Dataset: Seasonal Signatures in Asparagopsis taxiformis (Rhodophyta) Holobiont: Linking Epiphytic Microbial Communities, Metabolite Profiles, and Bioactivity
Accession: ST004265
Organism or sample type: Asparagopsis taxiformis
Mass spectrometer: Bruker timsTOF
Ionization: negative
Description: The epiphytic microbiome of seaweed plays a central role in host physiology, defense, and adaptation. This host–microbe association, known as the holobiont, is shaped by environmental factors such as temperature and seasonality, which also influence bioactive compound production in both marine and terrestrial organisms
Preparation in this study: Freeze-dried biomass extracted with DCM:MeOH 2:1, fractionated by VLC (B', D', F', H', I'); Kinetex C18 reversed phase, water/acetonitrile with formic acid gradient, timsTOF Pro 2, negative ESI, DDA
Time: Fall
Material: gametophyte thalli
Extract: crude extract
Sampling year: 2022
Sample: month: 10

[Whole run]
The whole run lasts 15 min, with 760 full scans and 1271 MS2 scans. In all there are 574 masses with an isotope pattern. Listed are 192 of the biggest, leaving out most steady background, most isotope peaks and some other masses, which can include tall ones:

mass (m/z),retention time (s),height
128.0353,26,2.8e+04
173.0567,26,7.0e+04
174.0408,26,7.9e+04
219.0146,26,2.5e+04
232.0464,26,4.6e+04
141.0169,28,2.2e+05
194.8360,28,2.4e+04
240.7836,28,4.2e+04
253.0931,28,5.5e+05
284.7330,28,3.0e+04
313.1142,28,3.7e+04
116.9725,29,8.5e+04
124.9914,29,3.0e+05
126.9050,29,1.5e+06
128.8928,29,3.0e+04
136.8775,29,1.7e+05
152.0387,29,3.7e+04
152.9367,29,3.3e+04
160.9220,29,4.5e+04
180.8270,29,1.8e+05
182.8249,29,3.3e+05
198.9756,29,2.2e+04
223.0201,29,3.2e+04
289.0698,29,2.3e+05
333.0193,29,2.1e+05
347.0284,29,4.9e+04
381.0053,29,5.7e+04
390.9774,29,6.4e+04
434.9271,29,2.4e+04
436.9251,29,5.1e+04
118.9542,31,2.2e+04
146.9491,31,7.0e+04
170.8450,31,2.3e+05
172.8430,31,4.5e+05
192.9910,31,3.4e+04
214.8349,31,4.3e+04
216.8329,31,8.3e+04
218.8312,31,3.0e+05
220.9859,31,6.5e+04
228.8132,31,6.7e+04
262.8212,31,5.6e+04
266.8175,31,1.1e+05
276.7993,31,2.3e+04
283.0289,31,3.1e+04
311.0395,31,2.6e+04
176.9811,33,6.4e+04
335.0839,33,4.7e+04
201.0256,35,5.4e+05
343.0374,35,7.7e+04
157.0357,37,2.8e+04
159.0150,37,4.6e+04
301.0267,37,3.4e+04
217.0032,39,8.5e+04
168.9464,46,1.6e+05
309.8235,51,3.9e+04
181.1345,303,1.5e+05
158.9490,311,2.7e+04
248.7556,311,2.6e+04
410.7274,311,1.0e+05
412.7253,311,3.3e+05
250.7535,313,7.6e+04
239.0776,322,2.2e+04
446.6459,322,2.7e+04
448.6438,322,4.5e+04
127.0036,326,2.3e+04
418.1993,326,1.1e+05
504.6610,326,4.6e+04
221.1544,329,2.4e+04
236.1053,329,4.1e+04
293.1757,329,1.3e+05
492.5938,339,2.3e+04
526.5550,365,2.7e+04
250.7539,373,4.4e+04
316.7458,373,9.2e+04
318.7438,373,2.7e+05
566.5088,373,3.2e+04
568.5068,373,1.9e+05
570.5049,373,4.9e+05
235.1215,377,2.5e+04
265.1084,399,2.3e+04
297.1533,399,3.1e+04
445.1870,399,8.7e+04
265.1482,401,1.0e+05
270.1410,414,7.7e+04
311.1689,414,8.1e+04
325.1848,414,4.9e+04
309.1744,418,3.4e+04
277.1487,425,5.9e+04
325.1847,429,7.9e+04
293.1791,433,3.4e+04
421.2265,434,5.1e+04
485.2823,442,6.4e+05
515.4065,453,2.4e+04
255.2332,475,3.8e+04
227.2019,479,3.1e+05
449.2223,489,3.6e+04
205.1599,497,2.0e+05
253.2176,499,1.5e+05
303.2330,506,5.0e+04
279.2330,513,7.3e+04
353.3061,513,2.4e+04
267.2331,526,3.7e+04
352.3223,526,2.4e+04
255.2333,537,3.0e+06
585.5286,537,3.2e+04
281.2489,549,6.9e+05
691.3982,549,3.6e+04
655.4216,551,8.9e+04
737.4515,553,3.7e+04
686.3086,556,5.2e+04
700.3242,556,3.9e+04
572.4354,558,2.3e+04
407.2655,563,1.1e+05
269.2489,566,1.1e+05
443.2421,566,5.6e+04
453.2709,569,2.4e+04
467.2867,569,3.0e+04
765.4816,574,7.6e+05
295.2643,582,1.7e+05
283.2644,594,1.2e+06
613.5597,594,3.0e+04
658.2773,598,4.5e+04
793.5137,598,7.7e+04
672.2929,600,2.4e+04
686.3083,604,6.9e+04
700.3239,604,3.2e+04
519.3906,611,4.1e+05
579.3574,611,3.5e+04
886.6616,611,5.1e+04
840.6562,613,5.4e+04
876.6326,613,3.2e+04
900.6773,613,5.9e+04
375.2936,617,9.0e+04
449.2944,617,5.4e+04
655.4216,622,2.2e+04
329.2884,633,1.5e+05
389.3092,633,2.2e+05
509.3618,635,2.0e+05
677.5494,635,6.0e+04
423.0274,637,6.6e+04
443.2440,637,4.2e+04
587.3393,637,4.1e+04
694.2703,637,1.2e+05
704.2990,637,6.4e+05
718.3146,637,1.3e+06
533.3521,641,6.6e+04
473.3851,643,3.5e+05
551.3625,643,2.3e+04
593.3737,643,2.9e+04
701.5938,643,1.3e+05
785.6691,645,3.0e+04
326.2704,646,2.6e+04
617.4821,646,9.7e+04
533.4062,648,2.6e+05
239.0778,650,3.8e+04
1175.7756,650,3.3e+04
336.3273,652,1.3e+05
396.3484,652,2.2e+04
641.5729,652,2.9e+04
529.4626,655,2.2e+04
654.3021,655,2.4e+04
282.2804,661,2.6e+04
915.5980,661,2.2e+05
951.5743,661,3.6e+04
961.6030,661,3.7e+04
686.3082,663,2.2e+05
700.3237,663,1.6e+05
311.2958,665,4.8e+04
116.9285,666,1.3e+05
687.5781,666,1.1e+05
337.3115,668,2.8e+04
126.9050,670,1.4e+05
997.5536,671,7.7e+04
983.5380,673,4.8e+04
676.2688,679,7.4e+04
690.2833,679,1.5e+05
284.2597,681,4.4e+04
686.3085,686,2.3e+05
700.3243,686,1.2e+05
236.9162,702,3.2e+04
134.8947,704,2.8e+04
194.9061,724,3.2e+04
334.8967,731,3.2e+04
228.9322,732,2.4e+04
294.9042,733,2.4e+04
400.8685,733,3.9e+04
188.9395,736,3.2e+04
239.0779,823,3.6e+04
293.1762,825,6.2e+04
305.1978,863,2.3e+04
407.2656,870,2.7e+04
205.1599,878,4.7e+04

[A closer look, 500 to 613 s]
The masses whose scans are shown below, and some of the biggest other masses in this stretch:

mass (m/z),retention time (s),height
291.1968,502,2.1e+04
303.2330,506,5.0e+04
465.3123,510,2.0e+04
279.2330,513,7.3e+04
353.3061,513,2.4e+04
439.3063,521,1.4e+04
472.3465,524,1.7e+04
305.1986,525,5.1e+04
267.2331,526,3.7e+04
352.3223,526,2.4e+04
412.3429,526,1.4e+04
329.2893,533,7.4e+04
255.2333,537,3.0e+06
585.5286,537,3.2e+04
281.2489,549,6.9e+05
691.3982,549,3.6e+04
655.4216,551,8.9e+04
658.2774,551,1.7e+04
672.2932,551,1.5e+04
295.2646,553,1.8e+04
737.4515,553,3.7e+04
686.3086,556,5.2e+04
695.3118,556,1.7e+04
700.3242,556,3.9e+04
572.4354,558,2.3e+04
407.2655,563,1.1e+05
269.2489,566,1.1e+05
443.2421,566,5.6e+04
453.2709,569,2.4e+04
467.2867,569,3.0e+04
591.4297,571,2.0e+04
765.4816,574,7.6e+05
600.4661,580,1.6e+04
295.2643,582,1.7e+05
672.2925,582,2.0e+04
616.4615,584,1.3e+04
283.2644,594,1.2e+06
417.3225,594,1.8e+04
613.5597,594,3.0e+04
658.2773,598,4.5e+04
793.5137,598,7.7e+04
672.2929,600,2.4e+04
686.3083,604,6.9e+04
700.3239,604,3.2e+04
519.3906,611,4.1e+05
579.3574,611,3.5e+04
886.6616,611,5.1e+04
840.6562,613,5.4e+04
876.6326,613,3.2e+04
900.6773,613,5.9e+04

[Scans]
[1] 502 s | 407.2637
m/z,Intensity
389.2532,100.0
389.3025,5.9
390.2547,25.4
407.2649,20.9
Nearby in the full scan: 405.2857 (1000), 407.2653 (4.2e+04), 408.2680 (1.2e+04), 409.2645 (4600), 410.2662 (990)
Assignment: Tentative composition C20H39O8-. Confidence 0.82.
Peak assignments:
- m/z 407.2649 precursor
- m/z 389.2532 C20H37O7- (H2O lost)

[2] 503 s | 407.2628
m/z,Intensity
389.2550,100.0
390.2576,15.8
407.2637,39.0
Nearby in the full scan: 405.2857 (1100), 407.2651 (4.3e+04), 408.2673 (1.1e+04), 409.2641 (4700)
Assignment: Tentative composition C24H39O3S-. This scan alone may not settle the call.

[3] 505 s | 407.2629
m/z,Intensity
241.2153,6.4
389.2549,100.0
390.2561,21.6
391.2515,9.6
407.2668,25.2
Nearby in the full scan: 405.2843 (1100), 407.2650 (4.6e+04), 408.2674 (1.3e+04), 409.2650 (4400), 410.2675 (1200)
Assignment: Tentative composition C24H39O3S-. This scan alone may not settle the call.

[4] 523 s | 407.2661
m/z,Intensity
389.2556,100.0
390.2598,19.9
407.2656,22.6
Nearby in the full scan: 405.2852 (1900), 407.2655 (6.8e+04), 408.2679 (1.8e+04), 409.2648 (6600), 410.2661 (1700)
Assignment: Tentative composition C20H39O8-. This scan alone may not settle the call. Confidence 0.79.
Peak assignments:
- m/z 407.2656 precursor
- m/z 389.2556 C20H37O7- (H2O lost)

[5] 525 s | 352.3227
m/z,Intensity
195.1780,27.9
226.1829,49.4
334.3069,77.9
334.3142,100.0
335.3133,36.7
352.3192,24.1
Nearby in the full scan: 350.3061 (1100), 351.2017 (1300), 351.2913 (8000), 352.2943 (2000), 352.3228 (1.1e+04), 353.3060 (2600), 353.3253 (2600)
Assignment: Ion formula C22H42NO2-; adduct and structure open. This scan alone may not settle the call.

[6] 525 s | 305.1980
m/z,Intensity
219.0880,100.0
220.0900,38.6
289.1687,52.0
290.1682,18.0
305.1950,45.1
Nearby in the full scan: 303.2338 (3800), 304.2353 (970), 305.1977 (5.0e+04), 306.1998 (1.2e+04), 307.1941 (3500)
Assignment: Tentative composition C15H29O6-. This scan alone may not settle the call.

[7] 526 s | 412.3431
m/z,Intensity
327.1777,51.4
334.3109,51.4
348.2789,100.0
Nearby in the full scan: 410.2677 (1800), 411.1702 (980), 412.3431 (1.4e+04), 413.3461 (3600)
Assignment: Tentative composition C24H46NO4-. Much of the strong signal is not assigned to this ion.

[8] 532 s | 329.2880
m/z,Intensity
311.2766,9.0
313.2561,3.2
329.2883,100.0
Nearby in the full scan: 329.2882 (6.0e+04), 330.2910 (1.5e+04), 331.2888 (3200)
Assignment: Tentative composition C20H41OS-. This scan alone may not settle the call. Confidence 0.77.
Peak assignments:
- m/z 329.2883 precursor
- m/z 313.2561 C19H37OS- (CH4 lost)
- m/z 311.2766 C20H39S- (H2O lost)

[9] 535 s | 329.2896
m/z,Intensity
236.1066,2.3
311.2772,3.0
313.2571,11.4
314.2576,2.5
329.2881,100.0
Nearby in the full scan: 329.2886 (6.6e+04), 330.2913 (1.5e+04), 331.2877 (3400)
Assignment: Tentative composition C20H41OS-. This scan alone may not settle the call. Confidence 0.79.
Peak assignments:
- m/z 329.2881 precursor
- m/z 313.2571 C19H37OS- (CH4 lost)
- m/z 311.2772 C20H39S- (H2O lost)

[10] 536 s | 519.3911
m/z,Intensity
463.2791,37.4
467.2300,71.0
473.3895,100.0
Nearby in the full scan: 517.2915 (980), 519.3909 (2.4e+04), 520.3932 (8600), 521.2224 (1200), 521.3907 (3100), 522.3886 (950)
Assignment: Ion formula C28H55O8-; adduct and structure open. This scan alone may not settle the call. Much of the strong signal is not assigned to this ion.

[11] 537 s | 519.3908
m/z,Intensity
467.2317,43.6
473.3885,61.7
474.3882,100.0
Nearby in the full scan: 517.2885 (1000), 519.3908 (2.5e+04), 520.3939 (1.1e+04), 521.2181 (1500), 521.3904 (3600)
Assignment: Tentative composition C28H55O8-. This scan alone may not settle the call.

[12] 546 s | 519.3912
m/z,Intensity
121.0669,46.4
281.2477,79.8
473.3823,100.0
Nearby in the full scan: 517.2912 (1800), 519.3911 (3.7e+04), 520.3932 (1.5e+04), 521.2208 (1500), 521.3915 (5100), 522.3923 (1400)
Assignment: Tentative composition C28H55O8-. This scan alone may not settle the call. Confidence 0.85.
Peak assignments:
- m/z 281.2477 C18H33O2-
- m/z 121.0669 C8H9O-

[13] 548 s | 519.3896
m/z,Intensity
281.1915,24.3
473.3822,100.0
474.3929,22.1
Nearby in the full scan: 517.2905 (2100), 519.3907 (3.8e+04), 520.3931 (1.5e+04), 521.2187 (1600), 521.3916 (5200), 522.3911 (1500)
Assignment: Ion formula C28H55O8-; adduct and structure open. This scan alone may not settle the call.

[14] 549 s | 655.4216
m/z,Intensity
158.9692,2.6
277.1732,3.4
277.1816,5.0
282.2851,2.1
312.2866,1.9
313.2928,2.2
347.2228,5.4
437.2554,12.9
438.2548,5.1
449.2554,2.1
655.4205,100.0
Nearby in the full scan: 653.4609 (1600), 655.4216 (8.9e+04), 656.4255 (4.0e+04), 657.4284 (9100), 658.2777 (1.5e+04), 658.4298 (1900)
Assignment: Tentatively CC(C)(C)c1cc(CCC(=O)OCC(CO)(CO)COC(=O)CCc2cc(C(C)(C)C)c(O)c(C(C)(C)C)c2)cc(C(C)(C)C)c1O (C39H60O8, [M-H]-). This scan alone may not settle the call. Confidence 0.66.
Candidates for C39H60O8 [M-H]-, with the chance of each:
- CC(C)(C)c1cc(CCC(=O)OCC(CO)(CO)COC(=O)CCc2cc(C(C)(C)C)c(O)c(C(C)(C)C)c2)cc(C(C)(C)C)c1O: 66%
- something else: 34%
Peak assignments:
- m/z 655.4205 precursor
- m/z 449.2554 C25H37O7-
- m/z 437.2554 C24H37O7-
- m/z 347.2228 C21H31O4-
- m/z 277.1816 C17H25O3-

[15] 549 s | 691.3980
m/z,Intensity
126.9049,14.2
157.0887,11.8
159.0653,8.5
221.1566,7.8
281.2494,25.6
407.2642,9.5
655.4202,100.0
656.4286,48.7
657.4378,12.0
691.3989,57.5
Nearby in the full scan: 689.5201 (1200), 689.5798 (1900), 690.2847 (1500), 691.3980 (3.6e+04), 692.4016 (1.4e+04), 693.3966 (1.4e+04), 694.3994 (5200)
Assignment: Comes out with scan 14, and the two masses fit one molecule, C39H60O8, as [M-H]- there and [M+Cl]- here. Tentatively CC(C)(C)c1cc(CCC(=O)OCC(CO)(CO)COC(=O)CCc2cc(C(C)(C)C)c(O)c(C(C)(C)C)c2)cc(C(C)(C)C)c1O (C39H60O8, [M+Cl]-). Another ion of the same compound would help confirm this. Confidence 0.66.
Peak assignments:
- m/z 691.3989 precursor
- m/z 656.4286 C39H60O8-•
- m/z 655.4202 C39H59O8- (HCl lost)
- m/z 407.2642 C20H39O8-
- m/z 281.2494 C18H33O2-

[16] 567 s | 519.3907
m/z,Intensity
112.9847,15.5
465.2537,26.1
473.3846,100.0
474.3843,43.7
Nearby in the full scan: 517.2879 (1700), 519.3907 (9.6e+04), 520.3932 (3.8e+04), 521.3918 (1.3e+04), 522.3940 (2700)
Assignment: Ion formula C28H55O8-; adduct and structure open. This scan alone may not settle the call. Confidence 0.91.
Peak assignments:
- m/z 473.3846 C27H53O6- (CH2O2 lost)

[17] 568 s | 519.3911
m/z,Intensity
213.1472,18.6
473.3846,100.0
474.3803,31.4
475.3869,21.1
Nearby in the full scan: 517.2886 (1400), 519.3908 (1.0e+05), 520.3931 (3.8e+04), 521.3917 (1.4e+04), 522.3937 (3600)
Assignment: Ion formula C28H55O8-; adduct and structure open. This scan alone may not settle the call. Confidence 0.91.
Peak assignments:
- m/z 473.3846 C27H53O6- (CH2O2 lost)

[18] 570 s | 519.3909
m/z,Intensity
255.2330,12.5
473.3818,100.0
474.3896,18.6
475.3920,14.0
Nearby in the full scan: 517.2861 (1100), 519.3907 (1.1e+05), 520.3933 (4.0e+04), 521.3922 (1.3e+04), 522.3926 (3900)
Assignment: Ion formula C28H55O8-; adduct and structure open. This scan alone may not settle the call.

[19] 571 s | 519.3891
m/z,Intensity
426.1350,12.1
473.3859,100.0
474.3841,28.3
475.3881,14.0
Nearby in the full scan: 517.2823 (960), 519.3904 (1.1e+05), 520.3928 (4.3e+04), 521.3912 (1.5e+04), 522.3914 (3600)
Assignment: Ion formula C28H55O8-; adduct and structure open. This scan alone may not settle the call. Confidence 0.95.
Peak assignments:
- m/z 473.3859 C27H53O6- (CH2O2 lost)

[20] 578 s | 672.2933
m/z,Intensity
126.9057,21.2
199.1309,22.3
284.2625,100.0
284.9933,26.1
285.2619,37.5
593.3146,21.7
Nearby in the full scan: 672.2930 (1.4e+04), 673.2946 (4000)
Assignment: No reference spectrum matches. Formula: undetermined.

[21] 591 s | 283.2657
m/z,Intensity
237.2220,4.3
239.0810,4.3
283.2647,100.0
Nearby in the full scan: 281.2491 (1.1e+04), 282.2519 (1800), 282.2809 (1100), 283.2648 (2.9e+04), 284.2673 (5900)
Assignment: C18H35O2-; most likely C18H36O2 as [M-H]-. No structure assigned. Confidence 0.73. Likely class: Fatty Acyls. This scan alone may not settle the call.
Peak assignments:
- m/z 283.2647 precursor
- m/z 237.2220 C16H29O- (C2H6O lost)

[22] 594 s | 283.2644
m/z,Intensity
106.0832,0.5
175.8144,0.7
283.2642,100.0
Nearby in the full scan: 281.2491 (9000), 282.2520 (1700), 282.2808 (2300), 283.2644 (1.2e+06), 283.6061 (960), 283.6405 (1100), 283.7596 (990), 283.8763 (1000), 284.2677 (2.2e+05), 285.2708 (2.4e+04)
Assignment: Ion formula C18H35O2-; adduct and structure open. This scan alone may not settle the call.

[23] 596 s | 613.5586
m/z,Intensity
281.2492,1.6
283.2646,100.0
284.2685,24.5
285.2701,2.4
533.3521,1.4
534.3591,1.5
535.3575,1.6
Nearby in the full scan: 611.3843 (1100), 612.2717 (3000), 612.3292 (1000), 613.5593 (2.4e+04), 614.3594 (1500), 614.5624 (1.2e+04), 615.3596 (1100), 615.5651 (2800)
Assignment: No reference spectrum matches. Tentative formulas, best first: C41H73O3- 0.31.

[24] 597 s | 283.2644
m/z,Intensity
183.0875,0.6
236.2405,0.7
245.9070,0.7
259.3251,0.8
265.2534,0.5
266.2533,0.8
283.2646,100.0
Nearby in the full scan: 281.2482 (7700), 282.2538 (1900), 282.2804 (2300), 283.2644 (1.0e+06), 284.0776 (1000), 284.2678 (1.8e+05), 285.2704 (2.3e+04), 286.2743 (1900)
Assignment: C18H35O2-; most likely C18H36O2 as [M-H]-. No structure assigned.

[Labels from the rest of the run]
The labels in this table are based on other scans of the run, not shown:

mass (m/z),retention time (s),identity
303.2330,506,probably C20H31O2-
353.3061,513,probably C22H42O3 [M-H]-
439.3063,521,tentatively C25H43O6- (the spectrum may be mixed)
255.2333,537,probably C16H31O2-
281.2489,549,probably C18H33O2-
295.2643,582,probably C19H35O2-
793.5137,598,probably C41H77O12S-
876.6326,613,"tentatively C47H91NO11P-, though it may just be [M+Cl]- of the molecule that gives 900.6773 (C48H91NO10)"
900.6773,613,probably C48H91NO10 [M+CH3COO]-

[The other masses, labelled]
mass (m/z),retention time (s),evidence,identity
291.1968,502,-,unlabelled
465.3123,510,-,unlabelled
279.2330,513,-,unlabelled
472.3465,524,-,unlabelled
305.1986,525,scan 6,tentatively C15H29O6-
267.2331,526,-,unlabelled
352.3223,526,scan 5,probably C22H42NO2-
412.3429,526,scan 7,tentatively C24H46NO4- (the spectrum may be mixed)
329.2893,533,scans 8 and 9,tentatively C20H41OS-
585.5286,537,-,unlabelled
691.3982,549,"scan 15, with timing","probably [M+Cl]- of the molecule that gives 655.4216 (C39H60O8), usually a lab contaminant"
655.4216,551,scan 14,"tentatively CC(C)(C)c1cc(CCC(=O)OCC(CO)(CO)COC(=O)CCc2cc(C(C)(C)C)c(O)c(C(C)(C)C)c2)cc(C(C)(C)C)c1O, C39H60O8 [M-H]-, usually a lab contaminant"
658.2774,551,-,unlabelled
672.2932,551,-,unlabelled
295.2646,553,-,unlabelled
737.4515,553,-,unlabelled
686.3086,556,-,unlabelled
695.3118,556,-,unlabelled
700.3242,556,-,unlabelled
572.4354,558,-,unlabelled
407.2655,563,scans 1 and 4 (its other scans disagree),tentatively C20H39O8-
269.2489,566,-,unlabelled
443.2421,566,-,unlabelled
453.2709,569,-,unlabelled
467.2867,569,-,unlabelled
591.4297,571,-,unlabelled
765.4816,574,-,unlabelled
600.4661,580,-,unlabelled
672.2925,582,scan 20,unlabelled
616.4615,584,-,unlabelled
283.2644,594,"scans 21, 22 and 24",probably C18H36O2 [M-H]-
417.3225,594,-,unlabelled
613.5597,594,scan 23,unlabelled
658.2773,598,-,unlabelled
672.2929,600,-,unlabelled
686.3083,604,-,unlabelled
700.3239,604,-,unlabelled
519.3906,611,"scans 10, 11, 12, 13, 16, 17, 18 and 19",probably C28H55O8- (the spectrum may be mixed)
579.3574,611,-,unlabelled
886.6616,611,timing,probably [M+HCOO]- of the molecule that gives 900.6773 (C48H91NO10)
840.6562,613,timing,probably [M-H]- of the molecule that gives 900.6773 (C48H91NO10)

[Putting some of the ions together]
- At 551 s, 2 masses probably come from one molecule, tentatively CC(C)(C)c1cc(CCC(=O)OCC(CO)(CO)COC(=O)CCc2cc(C(C)(C)C)c(O)c(C(C)(C)C)c2)cc(C(C)(C)C)c1O (C39H60O8), usually a lab contaminant: 655.4216 [M-H]- and 691.3982 [M+Cl]-.
- At 613 s, 3 masses probably come from one molecule, C48H91NO10: 900.6773 [M+CH3COO]-, 840.6562 [M-H]- and 886.6616 [M+HCOO]-.